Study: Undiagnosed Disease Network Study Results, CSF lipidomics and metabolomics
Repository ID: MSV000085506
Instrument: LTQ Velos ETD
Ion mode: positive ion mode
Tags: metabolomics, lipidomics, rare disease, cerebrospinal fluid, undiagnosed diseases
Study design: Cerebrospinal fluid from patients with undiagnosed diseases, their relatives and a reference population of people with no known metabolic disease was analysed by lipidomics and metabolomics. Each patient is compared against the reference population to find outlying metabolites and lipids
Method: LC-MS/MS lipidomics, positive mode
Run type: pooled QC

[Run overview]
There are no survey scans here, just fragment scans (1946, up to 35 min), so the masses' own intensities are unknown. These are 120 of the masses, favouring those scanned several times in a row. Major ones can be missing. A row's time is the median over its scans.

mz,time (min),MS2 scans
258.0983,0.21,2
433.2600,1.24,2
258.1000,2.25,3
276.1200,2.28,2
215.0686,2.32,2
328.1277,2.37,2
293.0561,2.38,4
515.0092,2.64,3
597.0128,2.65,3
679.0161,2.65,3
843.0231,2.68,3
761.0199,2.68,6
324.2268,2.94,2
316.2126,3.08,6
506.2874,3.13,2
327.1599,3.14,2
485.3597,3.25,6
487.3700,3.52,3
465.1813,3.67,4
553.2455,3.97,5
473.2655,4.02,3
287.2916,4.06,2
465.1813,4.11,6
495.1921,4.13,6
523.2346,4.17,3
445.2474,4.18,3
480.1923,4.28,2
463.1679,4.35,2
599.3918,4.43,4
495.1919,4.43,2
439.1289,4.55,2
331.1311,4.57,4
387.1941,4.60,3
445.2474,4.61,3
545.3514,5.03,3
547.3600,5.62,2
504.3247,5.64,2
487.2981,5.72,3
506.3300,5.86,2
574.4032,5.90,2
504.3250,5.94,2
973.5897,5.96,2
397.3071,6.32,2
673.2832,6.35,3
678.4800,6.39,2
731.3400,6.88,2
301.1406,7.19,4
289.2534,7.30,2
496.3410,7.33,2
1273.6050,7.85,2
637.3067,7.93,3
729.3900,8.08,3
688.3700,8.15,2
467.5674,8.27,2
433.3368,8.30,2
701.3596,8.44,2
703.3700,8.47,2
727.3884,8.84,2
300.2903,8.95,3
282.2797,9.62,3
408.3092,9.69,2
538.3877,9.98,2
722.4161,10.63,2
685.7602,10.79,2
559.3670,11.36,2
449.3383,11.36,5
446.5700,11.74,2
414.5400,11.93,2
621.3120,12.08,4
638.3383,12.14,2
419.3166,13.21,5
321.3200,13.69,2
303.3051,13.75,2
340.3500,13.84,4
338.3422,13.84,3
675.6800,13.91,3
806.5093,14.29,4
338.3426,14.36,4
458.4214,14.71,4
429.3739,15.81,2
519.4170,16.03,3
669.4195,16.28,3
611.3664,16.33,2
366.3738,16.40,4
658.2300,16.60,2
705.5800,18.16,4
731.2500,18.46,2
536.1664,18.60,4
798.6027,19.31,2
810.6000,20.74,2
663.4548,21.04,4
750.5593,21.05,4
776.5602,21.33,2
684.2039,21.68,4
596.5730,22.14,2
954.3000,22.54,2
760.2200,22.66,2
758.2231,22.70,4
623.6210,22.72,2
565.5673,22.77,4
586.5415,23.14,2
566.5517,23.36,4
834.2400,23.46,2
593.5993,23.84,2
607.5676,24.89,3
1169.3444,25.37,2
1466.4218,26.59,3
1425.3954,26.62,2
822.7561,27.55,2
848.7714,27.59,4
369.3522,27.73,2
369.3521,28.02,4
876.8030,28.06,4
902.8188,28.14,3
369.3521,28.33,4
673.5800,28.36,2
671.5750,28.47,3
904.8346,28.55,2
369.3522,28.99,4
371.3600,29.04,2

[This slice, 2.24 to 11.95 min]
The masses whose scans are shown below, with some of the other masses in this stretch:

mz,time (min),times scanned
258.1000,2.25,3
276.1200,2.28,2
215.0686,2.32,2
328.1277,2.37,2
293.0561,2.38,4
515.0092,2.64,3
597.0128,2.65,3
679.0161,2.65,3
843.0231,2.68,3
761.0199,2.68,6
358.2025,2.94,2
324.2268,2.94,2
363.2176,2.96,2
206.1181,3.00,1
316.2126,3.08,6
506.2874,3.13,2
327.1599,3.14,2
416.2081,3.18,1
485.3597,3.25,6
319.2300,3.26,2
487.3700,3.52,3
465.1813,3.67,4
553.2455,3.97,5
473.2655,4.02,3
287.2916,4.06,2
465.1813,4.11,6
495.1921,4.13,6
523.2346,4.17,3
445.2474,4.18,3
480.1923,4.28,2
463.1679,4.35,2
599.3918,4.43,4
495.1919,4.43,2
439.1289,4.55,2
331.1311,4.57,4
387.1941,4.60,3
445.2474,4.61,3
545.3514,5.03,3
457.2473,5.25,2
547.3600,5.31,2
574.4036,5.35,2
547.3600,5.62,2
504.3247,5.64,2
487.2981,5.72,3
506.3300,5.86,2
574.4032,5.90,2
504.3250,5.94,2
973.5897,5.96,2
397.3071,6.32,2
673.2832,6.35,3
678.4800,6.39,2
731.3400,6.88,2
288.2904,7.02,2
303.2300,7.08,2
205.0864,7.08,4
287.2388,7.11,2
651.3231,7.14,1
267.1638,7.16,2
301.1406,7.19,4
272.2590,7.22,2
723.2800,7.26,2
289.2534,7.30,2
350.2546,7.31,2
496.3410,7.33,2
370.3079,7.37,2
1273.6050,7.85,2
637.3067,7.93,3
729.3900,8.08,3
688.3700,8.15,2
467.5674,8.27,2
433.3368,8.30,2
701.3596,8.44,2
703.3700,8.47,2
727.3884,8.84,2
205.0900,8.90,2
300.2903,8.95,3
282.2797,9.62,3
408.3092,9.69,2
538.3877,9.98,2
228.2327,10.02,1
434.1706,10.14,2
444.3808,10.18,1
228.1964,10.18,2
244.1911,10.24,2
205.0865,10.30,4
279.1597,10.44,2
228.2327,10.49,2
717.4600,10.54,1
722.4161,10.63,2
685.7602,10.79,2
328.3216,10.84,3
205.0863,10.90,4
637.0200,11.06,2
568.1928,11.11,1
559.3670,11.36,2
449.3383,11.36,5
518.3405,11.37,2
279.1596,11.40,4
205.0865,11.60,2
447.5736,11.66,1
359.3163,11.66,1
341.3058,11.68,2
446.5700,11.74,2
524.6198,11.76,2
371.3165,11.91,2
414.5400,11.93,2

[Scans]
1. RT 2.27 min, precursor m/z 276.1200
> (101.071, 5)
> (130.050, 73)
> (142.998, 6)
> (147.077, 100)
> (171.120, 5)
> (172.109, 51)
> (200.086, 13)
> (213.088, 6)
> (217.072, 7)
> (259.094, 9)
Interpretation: Assigned product ions: 172.109 C7H14N3O2+, 147.077 C5H11N2O3+, 130.050 C5H8NO3+. Composition C10H18N3O6+; not identified further. Class: Carboxylic acids and derivatives.

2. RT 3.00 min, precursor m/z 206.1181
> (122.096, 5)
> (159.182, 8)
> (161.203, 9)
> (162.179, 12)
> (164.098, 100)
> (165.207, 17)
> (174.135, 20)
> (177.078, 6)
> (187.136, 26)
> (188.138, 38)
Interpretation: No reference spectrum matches. No formula scored well. By mass alone: 122.096 C8H12N+.

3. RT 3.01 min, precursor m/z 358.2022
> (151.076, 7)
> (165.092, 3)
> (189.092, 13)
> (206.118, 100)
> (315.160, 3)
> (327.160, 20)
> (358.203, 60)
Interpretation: Fragment formulas: 327.160 C20H23O4+, 206.118 C12H16NO2+. Composition C21H28NO4+; not identified further. Class: Isoquinolines and derivatives.

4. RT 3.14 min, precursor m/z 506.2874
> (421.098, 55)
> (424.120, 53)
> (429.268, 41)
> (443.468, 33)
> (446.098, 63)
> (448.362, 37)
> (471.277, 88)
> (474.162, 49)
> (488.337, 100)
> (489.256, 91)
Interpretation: Ion formula probably C26H45KNO6+. This ion alone may not settle the call.

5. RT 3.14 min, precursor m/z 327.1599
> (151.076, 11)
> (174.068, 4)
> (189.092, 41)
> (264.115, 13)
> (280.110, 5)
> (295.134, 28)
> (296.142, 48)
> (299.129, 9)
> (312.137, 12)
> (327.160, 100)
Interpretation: Assigned ions: 295.134 C19H19O3+, 189.092 C12H13O2+. Composition C20H23O4+; not identified further.

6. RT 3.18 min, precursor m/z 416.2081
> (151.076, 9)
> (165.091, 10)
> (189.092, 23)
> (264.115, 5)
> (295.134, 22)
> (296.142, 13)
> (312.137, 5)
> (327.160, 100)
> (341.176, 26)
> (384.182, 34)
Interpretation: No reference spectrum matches. Tentative formulas, best first: C23H30NO6+ 0.72. If C23H30NO6+: assigned ions: 384.182 C22H26NO5+, 327.160 C20H23O4+. Losses from the precursor: CH4O to 384.182, C2H5NO2 to 341.176.

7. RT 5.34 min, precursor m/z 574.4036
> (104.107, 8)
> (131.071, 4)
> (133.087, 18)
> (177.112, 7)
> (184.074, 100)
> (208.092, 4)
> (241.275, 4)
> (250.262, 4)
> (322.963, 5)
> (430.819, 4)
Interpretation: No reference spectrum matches. No formula scored well. By mass alone: 133.087 C6H13O3+, 104.107 C5H14NO+. Possible markers: 133.087 (polyethylene glycol unit).

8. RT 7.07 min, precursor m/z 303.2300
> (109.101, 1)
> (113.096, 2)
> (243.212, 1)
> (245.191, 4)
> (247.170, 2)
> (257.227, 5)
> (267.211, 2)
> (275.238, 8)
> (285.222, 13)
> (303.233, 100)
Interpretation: Peaks explained: 285.222 C20H29O+, 275.238 C19H31O+, 257.227 C19H29+, 245.191 C17H25O+. Ion formula probably C20H31O2+.

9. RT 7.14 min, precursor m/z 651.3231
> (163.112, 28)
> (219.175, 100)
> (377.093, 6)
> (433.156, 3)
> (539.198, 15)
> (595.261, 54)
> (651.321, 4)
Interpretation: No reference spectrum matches. Tentative formulas, best first: C30H51O15+ 0.88. The first would be C30H50O15 as [M+H]+. If C30H51O15+: assigned ions: 595.261 C26H43O15+, 539.198 C22H35O15+, 377.093 C11H21O14+, 219.175 C15H23O+, 163.112 C11H15O+. Losses from the precursor: C4H8 to 595.261.

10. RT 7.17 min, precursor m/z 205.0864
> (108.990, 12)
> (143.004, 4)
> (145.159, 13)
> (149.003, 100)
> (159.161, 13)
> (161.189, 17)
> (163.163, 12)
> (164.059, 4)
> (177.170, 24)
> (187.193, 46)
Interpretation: Ion formula probably C12H13O3+. A better scan would help confirm this. Much of the strong signal is not assigned to this ion.

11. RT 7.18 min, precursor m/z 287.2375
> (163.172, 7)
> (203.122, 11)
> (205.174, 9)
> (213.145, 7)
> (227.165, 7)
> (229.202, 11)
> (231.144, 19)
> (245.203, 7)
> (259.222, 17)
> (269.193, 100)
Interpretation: Ion formula probably C20H31O+. A better scan would help confirm this. Much of the strong signal is not assigned to this ion.

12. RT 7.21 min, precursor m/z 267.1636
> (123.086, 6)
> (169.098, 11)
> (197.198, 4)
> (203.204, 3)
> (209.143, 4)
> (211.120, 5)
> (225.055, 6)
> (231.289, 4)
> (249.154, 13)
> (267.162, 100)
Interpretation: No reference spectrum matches. No formula scored well. Losses from the precursor: H2O to 249.154.

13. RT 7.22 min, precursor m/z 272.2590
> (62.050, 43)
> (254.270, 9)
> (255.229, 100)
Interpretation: Composition C16H34NO2+; not identified further.

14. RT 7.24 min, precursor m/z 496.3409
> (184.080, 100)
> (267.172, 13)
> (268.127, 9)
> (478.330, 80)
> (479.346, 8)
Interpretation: Ion formula probably C24H51NO7P+. A better scan would help confirm this.

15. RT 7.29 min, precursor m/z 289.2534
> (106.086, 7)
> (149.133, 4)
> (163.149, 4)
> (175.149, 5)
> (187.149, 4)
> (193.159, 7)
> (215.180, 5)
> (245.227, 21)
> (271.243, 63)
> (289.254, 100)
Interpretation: Assigned product ions: 271.243 C20H31+, 245.227 C18H29+, 193.159 C13H21O+. Composition C20H33O+; not identified further.

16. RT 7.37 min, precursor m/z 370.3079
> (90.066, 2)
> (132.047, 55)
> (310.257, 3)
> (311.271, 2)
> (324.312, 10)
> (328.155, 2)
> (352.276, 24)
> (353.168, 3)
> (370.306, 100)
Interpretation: Composition C20H40N3O3+; not identified further. A better scan would help confirm this.

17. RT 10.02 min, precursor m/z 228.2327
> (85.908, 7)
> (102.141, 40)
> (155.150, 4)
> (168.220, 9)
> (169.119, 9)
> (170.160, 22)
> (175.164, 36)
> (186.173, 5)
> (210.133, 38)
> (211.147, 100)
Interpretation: Ion formula probably C14H30NO+. A better scan would help confirm this.

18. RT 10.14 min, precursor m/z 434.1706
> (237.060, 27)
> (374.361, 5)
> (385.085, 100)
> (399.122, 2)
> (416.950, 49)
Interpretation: Ion formula probably C22H26F2N3O2S+. A better scan would help confirm this. Much of the strong signal is not assigned to this ion.

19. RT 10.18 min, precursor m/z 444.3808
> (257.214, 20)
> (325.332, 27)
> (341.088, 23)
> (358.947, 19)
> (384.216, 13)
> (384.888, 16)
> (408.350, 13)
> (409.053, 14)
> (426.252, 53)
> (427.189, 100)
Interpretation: Likely siloxane background ion. A better scan would help confirm this.

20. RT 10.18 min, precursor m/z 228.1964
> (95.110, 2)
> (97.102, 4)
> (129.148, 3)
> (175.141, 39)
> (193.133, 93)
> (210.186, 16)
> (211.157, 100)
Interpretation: Ion formula probably C13H26NO2+. A better scan would help confirm this. Much of the strong signal is not assigned to this ion.

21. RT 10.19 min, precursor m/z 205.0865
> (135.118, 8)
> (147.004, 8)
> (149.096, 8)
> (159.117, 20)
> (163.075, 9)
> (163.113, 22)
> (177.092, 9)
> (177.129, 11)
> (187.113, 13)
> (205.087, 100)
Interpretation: Ion formula probably C12H13O3+. A better scan would help confirm this.

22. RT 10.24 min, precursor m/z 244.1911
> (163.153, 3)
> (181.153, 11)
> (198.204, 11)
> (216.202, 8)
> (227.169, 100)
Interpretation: Ion formula probably C13H26NO3+. A better scan would help confirm this. Much of the strong signal is not assigned to this ion.

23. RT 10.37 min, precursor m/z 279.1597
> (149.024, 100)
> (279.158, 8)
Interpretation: Likely formula C16H22O4 ([M+H]+, ion C16H23O4+). Class: Benzene and substituted derivatives.
Possible structures for C16H22O4 [M+H]+ (probability): Dibutyl phthalate, CCCCOC(=O)c1ccccc1C(=O)OCCCC (0.27) | Diisobutyl phthalate, CC(C)COC(=O)c1ccccc1C(=O)OCC(C)C (0.05) | Octyl hydrogen phthalate, CCCCCCCCOC(=O)c1ccccc1C(=O)O (0.05) | something else (0.63)

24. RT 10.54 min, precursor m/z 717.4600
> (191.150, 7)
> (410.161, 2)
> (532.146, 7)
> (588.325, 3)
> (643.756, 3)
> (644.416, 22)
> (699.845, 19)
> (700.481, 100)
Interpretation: Ion formula probably C42H61N4O6+. A better scan would help confirm this. Much of the strong signal is not assigned to this ion.

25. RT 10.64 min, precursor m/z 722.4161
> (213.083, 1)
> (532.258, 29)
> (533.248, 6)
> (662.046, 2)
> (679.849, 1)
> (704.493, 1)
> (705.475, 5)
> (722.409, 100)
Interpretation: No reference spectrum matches. Tentative formulas, best first: C35H64NO12S+ 0.21.

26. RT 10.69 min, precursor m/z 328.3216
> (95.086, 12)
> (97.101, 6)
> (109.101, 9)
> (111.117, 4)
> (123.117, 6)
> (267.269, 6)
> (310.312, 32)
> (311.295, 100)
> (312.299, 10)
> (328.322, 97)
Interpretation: Assigned ions: 311.295 C20H39O2+, 310.312 C20H40NO+, 267.269 C18H35O+, 109.101 C8H13+, 97.101 C7H13+, 95.086 C7H11+. [M+H]+ of C20H41NO2; probably NAE 18:0, CCCCCCCCCCCCCCCCCC(=O)NCCO or a near isomer. Class: Organonitrogen compounds.

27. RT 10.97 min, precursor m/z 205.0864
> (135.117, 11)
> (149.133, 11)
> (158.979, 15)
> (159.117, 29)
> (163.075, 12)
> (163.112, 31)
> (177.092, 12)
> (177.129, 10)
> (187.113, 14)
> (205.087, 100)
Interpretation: Ion formula probably C12H13O3+. A better scan would help confirm this.

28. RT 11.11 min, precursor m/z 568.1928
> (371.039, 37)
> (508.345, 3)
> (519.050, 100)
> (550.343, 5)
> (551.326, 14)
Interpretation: Likely siloxane background ion. A better scan would help confirm this.

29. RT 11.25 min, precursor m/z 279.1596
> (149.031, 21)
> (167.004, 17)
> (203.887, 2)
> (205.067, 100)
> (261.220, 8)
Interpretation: Ion formula probably C16H23O4+. Much of the strong signal is not assigned to this ion.

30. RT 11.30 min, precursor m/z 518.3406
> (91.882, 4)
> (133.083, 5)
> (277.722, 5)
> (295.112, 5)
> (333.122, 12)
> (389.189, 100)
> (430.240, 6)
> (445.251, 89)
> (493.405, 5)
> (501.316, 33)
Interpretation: Ion formula probably C30H49NO4P+. This ion alone may not settle the call.

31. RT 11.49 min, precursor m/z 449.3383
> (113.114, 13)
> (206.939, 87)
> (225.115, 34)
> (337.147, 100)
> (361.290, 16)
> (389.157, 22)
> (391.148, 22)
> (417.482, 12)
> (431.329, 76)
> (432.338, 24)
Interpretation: Ion formula probably C26H45N2O4+.

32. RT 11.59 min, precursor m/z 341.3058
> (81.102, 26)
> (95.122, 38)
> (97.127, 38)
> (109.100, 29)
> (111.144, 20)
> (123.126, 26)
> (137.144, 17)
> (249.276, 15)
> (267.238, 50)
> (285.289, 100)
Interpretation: Ion formula probably C21H41O3+. A better scan would help confirm this.

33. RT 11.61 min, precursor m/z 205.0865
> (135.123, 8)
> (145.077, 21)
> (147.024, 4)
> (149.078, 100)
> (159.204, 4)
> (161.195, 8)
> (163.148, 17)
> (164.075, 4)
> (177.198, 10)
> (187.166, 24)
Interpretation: Ion formula probably C12H13O3+. A better scan would help confirm this. Much of the strong signal is not assigned to this ion.

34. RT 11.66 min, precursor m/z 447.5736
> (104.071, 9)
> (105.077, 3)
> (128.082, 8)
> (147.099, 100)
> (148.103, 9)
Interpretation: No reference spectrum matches. No formula scored well. By mass alone: 128.082 C5H10N3O+, 104.071 C4H10NO2+.

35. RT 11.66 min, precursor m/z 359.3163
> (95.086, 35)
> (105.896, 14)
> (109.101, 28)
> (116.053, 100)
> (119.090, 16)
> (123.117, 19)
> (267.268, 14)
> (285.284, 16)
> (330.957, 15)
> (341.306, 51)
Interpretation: Fragment formulas: 341.306 C21H41O3+, 123.117 C9H15+, 109.101 C8H13+, 95.086 C7H11+. Composition C21H43O4+; not identified further.

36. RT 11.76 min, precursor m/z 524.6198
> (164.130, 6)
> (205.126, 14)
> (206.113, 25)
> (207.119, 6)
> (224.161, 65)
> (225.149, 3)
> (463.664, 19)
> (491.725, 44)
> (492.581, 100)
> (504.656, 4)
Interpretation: Likely inorganic or metal-containing ion. A better scan would help confirm this.

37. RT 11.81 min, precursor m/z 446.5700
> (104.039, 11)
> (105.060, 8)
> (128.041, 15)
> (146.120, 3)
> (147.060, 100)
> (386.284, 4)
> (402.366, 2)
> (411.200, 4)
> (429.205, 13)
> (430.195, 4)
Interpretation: Likely siloxane background ion. A better scan would help confirm this.

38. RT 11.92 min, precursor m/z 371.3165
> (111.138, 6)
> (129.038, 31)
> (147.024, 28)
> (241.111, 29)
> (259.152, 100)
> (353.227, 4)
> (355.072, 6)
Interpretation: Composition C22H43O4+; not identified further. A better scan would help confirm this. Much of the strong signal is not assigned to this ion.

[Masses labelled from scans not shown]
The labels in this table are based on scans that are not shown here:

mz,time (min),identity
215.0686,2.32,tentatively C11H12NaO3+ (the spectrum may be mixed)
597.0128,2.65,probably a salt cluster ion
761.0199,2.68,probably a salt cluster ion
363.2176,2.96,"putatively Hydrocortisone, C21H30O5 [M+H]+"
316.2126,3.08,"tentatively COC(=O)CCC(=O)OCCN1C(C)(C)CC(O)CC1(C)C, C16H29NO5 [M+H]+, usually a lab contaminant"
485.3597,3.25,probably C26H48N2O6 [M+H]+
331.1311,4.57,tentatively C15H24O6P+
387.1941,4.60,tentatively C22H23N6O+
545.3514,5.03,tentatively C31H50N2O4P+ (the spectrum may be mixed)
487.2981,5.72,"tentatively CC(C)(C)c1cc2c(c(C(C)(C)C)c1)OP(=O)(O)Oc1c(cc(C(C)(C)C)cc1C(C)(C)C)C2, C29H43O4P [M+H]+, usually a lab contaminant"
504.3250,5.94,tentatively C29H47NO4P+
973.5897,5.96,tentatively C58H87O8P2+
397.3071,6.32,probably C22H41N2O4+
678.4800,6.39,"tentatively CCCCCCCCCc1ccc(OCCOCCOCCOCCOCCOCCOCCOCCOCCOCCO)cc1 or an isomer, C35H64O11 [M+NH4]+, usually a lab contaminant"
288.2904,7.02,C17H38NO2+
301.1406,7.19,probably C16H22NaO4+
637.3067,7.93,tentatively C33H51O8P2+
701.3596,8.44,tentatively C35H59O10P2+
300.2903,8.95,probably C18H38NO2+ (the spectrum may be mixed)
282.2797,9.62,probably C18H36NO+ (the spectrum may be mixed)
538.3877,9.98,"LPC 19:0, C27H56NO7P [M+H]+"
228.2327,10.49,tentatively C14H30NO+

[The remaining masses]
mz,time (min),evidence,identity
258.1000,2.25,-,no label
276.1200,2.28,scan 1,C10H18N3O6+
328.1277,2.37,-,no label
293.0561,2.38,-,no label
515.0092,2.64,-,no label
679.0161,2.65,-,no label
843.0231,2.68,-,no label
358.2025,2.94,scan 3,C21H28NO4+
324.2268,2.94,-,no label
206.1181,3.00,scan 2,no label
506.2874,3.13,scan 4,tentatively C26H45KNO6+
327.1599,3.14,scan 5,C20H23O4+
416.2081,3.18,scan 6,no label
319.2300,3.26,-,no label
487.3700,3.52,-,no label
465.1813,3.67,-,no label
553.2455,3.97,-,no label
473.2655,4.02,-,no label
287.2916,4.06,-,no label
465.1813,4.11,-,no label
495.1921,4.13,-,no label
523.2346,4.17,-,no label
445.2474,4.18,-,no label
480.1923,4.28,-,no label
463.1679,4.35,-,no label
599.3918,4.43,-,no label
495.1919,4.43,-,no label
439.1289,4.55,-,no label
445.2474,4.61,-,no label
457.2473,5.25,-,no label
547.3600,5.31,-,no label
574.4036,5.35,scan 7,no label
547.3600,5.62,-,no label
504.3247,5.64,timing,"probably [M+NH4]+ of the molecule that gives 487.2981 (C29H43O4P), usually a lab contaminant"
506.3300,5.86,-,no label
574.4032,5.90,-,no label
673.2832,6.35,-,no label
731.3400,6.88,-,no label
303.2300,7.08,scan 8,tentatively C20H31O2+
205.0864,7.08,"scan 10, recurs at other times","tentatively C12H13O3+ (the spectrum may be mixed) (perhaps background, or a peak's tail)"
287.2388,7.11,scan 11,tentatively C20H31O+ (the spectrum may be mixed)
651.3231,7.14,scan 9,no label
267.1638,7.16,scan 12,no label
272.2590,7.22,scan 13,probably C16H34NO2+
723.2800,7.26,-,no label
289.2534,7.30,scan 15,C20H33O+
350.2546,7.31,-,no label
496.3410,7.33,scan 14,tentatively C24H51NO7P+
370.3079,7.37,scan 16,probably C20H40N3O3+
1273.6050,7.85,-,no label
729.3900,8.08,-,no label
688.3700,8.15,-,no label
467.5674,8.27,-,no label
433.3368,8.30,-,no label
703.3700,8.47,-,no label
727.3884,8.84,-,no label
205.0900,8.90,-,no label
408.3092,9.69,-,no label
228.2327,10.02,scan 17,tentatively C14H30NO+
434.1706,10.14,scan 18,tentatively C22H26F2N3O2S+ (the spectrum may be mixed)
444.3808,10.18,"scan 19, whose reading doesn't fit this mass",no label
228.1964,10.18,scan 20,tentatively C13H26NO2+ (the spectrum may be mixed)
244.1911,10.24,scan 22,tentatively C13H26NO3+ (the spectrum may be mixed)
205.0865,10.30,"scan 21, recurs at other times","tentatively C12H13O3+ (perhaps background, or a peak's tail)"
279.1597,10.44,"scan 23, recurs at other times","probably C16H22O4 [M+H]+ (perhaps background, or a peak's tail)"
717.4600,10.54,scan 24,tentatively C42H61N4O6+ (the spectrum may be mixed)
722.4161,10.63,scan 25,no label
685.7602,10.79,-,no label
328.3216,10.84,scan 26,"likely NAE 18:0 or an isomer, C20H41NO2 [M+H]+"
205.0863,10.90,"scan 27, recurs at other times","tentatively C12H13O3+ (perhaps background, or a peak's tail)"
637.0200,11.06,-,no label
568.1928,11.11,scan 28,probably a siloxane background ion
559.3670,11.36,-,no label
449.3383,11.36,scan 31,tentatively C26H45N2O4+
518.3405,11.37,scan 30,tentatively C30H49NO4P+
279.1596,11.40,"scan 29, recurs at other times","tentatively C16H23O4+ (the spectrum may be mixed) (perhaps background, or a peak's tail)"
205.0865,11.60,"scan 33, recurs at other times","tentatively C12H13O3+ (the spectrum may be mixed) (perhaps background, or a peak's tail)"
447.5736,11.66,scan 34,no label
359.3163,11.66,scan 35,probably C21H43O4+
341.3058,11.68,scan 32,tentatively C21H41O3+
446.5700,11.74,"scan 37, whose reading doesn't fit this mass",no label
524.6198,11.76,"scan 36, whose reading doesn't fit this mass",no label
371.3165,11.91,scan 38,probably C22H43O4+ (the spectrum may be mixed)
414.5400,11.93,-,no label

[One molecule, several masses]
- At 5.72 min, 2 masses probably come from one molecule, tentatively CC(C)(C)c1cc2c(c(C(C)(C)C)c1)OP(=O)(O)Oc1c(cc(C(C)(C)C)cc1C(C)(C)C)C2 (C29H43O4P), usually a lab contaminant: 487.2981 [M+H]+ and 504.3247 [M+NH4]+.